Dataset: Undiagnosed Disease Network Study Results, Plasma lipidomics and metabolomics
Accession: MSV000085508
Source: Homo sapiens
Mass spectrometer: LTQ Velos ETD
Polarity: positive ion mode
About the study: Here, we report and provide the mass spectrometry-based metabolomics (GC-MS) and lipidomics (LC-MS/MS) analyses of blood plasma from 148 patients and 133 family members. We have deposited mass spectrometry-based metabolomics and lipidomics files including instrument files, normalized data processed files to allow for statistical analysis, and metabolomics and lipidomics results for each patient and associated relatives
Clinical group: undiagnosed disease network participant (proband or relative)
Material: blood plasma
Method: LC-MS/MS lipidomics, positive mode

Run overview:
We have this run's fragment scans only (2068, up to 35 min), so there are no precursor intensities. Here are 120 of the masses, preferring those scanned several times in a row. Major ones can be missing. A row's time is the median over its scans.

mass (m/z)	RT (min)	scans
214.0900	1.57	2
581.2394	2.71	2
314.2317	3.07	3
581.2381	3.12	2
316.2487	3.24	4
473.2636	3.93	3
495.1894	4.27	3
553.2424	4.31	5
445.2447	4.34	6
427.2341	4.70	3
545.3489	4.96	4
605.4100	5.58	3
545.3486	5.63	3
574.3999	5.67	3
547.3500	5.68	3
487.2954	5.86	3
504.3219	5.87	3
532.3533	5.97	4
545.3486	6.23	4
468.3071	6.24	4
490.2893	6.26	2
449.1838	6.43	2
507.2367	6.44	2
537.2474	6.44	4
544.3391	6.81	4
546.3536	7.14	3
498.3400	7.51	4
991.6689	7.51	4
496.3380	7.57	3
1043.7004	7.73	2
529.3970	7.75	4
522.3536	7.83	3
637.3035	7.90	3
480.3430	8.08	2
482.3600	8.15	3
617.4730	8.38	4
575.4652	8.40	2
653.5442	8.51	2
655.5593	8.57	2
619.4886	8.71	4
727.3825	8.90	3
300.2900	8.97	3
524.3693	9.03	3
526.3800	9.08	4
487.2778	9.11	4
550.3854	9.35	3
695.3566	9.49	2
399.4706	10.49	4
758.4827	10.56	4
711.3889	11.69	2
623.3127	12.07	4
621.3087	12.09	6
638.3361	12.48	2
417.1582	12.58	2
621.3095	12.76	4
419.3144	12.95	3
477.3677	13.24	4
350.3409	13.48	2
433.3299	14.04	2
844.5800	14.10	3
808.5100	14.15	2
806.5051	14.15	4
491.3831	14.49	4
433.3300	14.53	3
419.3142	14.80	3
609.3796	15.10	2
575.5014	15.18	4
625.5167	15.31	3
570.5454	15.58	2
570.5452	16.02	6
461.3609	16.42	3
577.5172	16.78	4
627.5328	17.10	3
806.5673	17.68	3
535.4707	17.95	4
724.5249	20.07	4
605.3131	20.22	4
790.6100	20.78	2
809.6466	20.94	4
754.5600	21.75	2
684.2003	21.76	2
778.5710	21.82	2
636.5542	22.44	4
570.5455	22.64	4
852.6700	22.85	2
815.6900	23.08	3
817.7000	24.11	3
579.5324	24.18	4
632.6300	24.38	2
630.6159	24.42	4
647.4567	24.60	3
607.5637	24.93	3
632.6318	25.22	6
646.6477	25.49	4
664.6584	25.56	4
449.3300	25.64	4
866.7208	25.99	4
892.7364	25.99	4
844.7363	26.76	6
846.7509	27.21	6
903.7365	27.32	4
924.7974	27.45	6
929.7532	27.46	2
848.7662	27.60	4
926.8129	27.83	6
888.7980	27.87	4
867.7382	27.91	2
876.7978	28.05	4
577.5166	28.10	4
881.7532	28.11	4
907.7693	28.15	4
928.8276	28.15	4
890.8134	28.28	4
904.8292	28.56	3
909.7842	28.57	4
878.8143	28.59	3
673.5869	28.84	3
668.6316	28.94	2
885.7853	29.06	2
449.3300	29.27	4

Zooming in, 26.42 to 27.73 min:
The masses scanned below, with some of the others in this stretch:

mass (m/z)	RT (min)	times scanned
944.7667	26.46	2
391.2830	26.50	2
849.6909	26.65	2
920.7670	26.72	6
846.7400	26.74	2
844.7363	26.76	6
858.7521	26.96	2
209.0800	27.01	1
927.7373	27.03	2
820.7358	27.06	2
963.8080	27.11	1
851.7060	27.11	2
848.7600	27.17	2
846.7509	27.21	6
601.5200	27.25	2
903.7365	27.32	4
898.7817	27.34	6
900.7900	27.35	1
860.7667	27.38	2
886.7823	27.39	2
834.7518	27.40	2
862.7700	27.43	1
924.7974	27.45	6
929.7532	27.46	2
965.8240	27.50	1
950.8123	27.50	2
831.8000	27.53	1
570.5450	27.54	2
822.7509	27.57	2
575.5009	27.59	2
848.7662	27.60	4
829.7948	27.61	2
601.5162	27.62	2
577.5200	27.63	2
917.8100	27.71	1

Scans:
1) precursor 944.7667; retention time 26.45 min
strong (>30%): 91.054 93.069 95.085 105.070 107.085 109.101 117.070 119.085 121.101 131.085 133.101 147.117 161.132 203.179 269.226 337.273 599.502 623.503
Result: triacylglycerol; TG 58:10; C61H98O6; [M+NH4]+.
Peak assignments:
- 91.054 C7H7+
- 93.069 C7H9+
- 95.085 C7H11+
- 105.070 C8H9+
- 107.085 C8H11+
- 109.101 C8H13+
- 117.070 C9H9+
- 119.085 C9H11+
- 121.101 C9H13+
- 131.085 C10H11+
- 133.101 C10H13+
- 147.117 C11H15+
- 161.132 C12H17+
- 203.179 C15H23+
- 269.226 C20H29+
- 337.273 C21H37O3+
- 599.502 C39H67O4+
- 623.503 C41H67O4+

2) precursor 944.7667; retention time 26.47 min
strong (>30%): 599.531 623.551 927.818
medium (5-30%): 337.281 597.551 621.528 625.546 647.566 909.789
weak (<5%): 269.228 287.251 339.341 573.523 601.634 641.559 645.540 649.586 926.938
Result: Tentative composition C61H102NO6+.

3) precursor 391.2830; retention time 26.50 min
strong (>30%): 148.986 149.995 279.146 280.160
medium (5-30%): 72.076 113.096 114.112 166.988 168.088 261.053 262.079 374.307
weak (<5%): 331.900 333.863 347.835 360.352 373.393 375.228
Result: Tentative composition C24H39O4+. Much of the strong signal is not assigned to this ion.

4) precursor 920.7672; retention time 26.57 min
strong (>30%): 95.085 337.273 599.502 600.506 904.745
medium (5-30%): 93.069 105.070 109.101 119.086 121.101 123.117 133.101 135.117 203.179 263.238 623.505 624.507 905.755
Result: triacylglycerol; TG 56:8; C59H98O6; [M+NH4]+. Sum composition; the individual chains are not resolved.
Peak assignments:
- 93.069 C7H9+
- 95.085 C7H11+
- 105.070 C8H9+
- 109.101 C8H13+
- 119.086 C9H11+
- 121.101 C9H13+
- 123.117 C9H15+
- 133.101 C10H13+
- 135.117 C10H15+
- 203.179 C15H23+
- 337.273 C21H37O3+
- 599.502 C39H67O4+

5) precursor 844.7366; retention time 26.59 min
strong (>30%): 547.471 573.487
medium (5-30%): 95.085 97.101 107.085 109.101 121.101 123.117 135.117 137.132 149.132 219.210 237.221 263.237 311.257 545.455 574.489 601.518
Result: triacylglycerol; TG 50:4; C53H94O6; [M+NH4]+.
Peak assignments:
- 95.085 C7H11+
- 97.101 C7H13+
- 107.085 C8H11+
- 109.101 C8H13+
- 121.101 C9H13+
- 123.117 C9H15+
- 135.117 C10H15+
- 137.132 C10H17+
- 149.132 C11H17+
- 219.210 C16H27+
- 237.221 C16H29O+
- 263.237 C18H31O+
- 311.257 C19H35O3+
- 545.455 C35H61O4+
- 547.471 C35H63O4+
- 573.487 C37H65O4+
- 601.518 C39H69O4+

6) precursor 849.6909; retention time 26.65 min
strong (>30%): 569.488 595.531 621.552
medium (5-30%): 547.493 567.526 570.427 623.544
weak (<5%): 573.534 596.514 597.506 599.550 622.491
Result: Tentative composition C53H94NaO6+.
Peak assignments:
- 547.493 C32H67O6+
- 569.488 C36H66NaO3+

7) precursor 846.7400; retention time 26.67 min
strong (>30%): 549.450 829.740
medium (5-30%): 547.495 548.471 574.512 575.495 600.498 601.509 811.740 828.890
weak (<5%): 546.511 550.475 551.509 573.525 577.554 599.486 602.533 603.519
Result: Tentative composition C53H98NO6+. The selected precursor is its M+2 isotope peak.

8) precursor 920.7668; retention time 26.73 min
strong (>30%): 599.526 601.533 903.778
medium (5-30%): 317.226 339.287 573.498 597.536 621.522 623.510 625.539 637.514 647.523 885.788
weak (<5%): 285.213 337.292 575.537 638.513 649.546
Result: Tentative composition C59H102NO6+. Estimated probability 0.89.
Peak assignments:
- 317.226 C24H29+
- 339.287 C21H39O3+
- 597.536 C44H69+
- 599.526 C39H69NO3+•
- 601.533 C43H69O+
- 621.522 C42H69O3+
- 623.510 C37H69NO6+•
- 625.539 C38H73O6+
- 647.523 C40H71O6+

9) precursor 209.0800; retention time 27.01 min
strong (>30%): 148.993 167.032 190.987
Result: The ion is C11H13O4+. A better scan would help confirm this. Much of the strong signal is not assigned to this ion.

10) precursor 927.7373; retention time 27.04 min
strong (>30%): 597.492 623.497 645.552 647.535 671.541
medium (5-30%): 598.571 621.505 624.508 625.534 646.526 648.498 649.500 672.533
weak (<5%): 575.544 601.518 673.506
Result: Likely formula C59H100O6 ([M+Na]+, ion C59H100NaO6+). Estimated probability 0.90. Likely class: Glycerolipids. A better scan would help confirm this.
Peak assignments:
- 601.518 C39H69O4+
- 623.497 C39H68NaO4+
- 647.535 C42H72NaO3+
- 671.541 C46H71O3+
- 672.533 C42H72O6+•

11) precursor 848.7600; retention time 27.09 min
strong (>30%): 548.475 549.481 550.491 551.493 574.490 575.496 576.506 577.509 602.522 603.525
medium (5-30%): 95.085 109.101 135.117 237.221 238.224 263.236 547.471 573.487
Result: Tentative composition C53H100NO6+. The selected precursor is its M+2 isotope peak.

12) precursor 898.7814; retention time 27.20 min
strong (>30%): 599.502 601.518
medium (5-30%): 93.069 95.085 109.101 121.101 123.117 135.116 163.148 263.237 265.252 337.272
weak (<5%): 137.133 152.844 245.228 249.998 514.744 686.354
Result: [M+NH4]+ of TG 54:5, C57H100O6 (rule-based lipid annotation).
Peak assignments:
- 93.069 C7H9+
- 95.085 C7H11+
- 109.101 C8H13+
- 121.101 C9H13+
- 123.117 C9H15+
- 135.116 C10H15+
- 137.133 C10H17+
- 163.148 C12H19+
- 263.237 C18H31O+
- 265.252 C18H33O+
- 337.272 C21H37O3+
- 599.502 C39H67O4+
- 601.518 C39H69O4+

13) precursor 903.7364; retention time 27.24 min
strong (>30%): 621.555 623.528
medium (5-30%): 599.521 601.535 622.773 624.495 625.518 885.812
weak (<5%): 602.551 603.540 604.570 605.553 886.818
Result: Appears at about the same time as scan 12, and the two masses fit one molecule, C57H100O6, as [M+NH4]+ there and [M+Na]+ here. The ion is then C57H100NaO6+.

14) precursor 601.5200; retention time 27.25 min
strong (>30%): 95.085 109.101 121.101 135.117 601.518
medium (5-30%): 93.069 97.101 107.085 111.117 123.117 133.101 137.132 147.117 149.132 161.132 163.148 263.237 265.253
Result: Likely formula C39H70O5 ([M+H-H2O]+, ion C39H69O4+). Estimated probability 0.85.
Peak assignments:
- 93.069 C7H9+
- 95.085 C7H11+
- 97.101 C7H13+
- 107.085 C8H11+
- 109.101 C8H13+
- 111.117 C8H15+
- 121.101 C9H13+
- 123.117 C9H15+
- 133.101 C10H13+
- 135.117 C10H15+
- 137.132 C10H17+
- 147.117 C11H15+
- 149.132 C11H17+
- 161.132 C12H17+
- 163.148 C12H19+
- 263.237 C18H31O+
- 265.253 C18H33O+
- 601.518 C39H69O4+ (precursor)

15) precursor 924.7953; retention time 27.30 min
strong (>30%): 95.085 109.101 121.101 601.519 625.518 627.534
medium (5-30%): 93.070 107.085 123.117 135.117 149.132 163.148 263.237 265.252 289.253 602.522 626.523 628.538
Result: triacylglycerol; TG 56:6; C59H102O6; [M+NH4]+.
Peak assignments:
- 93.070 C7H9+
- 95.085 C7H11+
- 107.085 C8H11+
- 109.101 C8H13+
- 121.101 C9H13+
- 123.117 C9H15+
- 135.117 C10H15+
- 149.132 C11H17+
- 163.148 C12H19+
- 263.237 C18H31O+
- 265.252 C18H33O+
- 289.253 C20H33O+
- 601.519 C39H69O4+
- 625.518 C41H69O4+
- 627.534 C41H71O4+

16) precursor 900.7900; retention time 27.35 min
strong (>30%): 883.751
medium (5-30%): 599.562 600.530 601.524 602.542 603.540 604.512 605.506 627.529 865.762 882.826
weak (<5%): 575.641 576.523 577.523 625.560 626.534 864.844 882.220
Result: The ion is C57H104NO6+. The selected precursor is its M+2 isotope peak.

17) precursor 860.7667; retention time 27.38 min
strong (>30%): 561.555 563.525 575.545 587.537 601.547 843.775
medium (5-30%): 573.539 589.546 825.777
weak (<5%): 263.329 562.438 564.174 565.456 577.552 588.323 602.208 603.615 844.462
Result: Tentative composition C54H102NO6+.

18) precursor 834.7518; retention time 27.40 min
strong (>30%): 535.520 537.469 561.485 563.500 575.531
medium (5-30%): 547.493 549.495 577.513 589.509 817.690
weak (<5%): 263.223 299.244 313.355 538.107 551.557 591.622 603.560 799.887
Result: The ion is C52H100NO6+.

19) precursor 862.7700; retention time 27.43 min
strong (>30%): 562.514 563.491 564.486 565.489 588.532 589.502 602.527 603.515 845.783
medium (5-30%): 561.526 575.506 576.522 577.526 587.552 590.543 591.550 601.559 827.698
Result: Tentative composition C54H102NO6+. The selected precursor is its M+2 isotope peak.

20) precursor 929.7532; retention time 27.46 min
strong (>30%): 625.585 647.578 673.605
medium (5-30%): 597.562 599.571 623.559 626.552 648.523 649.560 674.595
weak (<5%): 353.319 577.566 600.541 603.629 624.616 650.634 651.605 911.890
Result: Appears at about the same time as scan 15, and the two masses fit one molecule, C59H102O6, as [M+NH4]+ there and [M+Na]+ here. That would make the ion C59H102NaO6+.

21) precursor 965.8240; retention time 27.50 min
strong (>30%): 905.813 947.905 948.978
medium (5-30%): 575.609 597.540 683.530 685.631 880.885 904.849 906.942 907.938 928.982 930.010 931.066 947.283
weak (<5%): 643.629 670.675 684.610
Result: Tentative composition C61H109N2O6+. Another ion of the same compound would help confirm this.

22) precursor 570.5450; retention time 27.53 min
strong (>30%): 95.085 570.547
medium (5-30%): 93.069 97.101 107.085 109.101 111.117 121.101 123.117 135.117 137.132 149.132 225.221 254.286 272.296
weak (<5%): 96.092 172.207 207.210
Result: Tentative composition C35H72NO4+. A better scan would help confirm this. Estimated probability 0.66.
Peak assignments:
- 93.069 C7H9+
- 95.085 C7H11+
- 97.101 C7H13+
- 107.085 C8H11+
- 109.101 C8H13+
- 111.117 C8H15+
- 121.101 C9H13+
- 123.117 C9H15+
- 135.117 C10H15+
- 137.132 C10H17+
- 149.132 C11H17+
- 207.210 C15H27+
- 225.221 C15H29O+
- 570.547 C35H72NO4+ (precursor)

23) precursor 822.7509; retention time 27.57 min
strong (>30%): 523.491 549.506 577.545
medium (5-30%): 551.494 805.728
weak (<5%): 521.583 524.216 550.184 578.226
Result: Tentative composition C51H100NO6+.

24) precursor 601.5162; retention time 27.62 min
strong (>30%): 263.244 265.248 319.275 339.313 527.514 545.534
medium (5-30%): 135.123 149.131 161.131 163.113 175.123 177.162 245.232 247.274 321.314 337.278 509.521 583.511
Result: Tentative composition C39H69O4+. Much of the strong signal is not assigned to this ion.

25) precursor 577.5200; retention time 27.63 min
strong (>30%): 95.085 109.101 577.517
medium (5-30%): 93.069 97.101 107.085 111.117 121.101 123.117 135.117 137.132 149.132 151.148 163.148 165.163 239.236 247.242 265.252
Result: Likely formula C37H70O5 ([M+H-H2O]+, ion C37H69O4+). Estimated probability 0.95. Likely class: Glycerolipids.
Peak assignments:
- 93.069 C7H9+
- 95.085 C7H11+
- 97.101 C7H13+
- 107.085 C8H11+
- 109.101 C8H13+
- 111.117 C8H15+
- 121.101 C9H13+
- 123.117 C9H15+
- 135.117 C10H15+
- 137.132 C10H17+
- 149.132 C11H17+
- 151.148 C11H19+
- 163.148 C12H19+
- 165.163 C12H21+
- 239.236 C16H31O+
- 247.242 C18H31+
- 265.252 C18H33O+
- 577.517 C37H69O4+ (precursor)

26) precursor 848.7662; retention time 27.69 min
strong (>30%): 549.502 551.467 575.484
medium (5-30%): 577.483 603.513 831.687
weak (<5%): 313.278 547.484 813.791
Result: The ion is C53H102NO6+. A better scan would help confirm this.

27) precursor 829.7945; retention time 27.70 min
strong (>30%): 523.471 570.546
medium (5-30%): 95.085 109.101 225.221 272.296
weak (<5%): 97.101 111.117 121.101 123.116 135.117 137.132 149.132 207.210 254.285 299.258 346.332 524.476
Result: Small ions: 109.101 C8H13+, 95.085 C7H11+.

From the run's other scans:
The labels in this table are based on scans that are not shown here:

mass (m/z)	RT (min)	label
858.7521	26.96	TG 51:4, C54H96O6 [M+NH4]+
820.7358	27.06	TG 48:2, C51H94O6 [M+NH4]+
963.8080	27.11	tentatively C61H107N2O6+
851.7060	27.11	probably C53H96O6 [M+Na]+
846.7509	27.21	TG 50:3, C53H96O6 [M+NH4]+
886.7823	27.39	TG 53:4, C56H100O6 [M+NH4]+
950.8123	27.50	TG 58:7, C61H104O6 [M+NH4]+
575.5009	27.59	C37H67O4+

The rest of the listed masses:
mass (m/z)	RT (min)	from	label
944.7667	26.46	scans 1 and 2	TG 58:10, C61H98O6 [M+NH4]+
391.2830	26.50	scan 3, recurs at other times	tentatively C24H39O4+ (the spectrum may be mixed) (perhaps background, or a peak's tail)
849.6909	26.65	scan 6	tentatively C53H94NaO6+
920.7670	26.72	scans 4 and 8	TG 56:8, C59H98O6 [M+NH4]+
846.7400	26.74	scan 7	perhaps an isotope peak of C53H98NO6+
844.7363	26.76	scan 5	TG 50:4, C53H94O6 [M+NH4]+
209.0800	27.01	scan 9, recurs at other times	probably C11H13O4+ (the spectrum may be mixed) (perhaps background, or a peak's tail)
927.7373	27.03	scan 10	probably C59H100O6 [M+Na]+
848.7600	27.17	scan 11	perhaps an isotope peak of C53H100NO6+
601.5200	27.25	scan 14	probably C39H70O5 [M+H-H2O]+
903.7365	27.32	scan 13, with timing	probably [M+Na]+ of the molecule that gives 898.7817 (TG 54:5)
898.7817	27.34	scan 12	TG 54:5, C57H100O6 [M+NH4]+
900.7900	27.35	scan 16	perhaps an isotope peak of C57H104NO6+
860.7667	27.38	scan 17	tentatively C54H102NO6+
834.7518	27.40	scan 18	probably C52H100NO6+
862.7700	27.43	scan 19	perhaps an isotope peak of C54H102NO6+
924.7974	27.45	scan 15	TG 56:6, C59H102O6 [M+NH4]+
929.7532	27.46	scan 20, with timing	probably [M+Na]+ of the molecule that gives 924.7974 (TG 56:6)
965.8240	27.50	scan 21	tentatively C61H109N2O6+
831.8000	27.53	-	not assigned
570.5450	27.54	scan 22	tentatively C35H72NO4+
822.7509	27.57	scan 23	tentatively C51H100NO6+
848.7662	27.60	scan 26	probably C53H102NO6+
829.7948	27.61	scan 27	not assigned
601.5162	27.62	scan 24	tentatively C39H69O4+ (the spectrum may be mixed)
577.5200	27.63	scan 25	probably C37H70O5 [M+H-H2O]+
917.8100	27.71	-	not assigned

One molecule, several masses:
- At 27.34 min, 2 masses probably come from one molecule, TG 54:5 (C57H100O6): 898.7817 [M+NH4]+ and 903.7365 [M+Na]+.
- At 27.45 min, 2 masses probably come from one molecule, TG 56:6 (C59H102O6): 924.7974 [M+NH4]+ and 929.7532 [M+Na]+.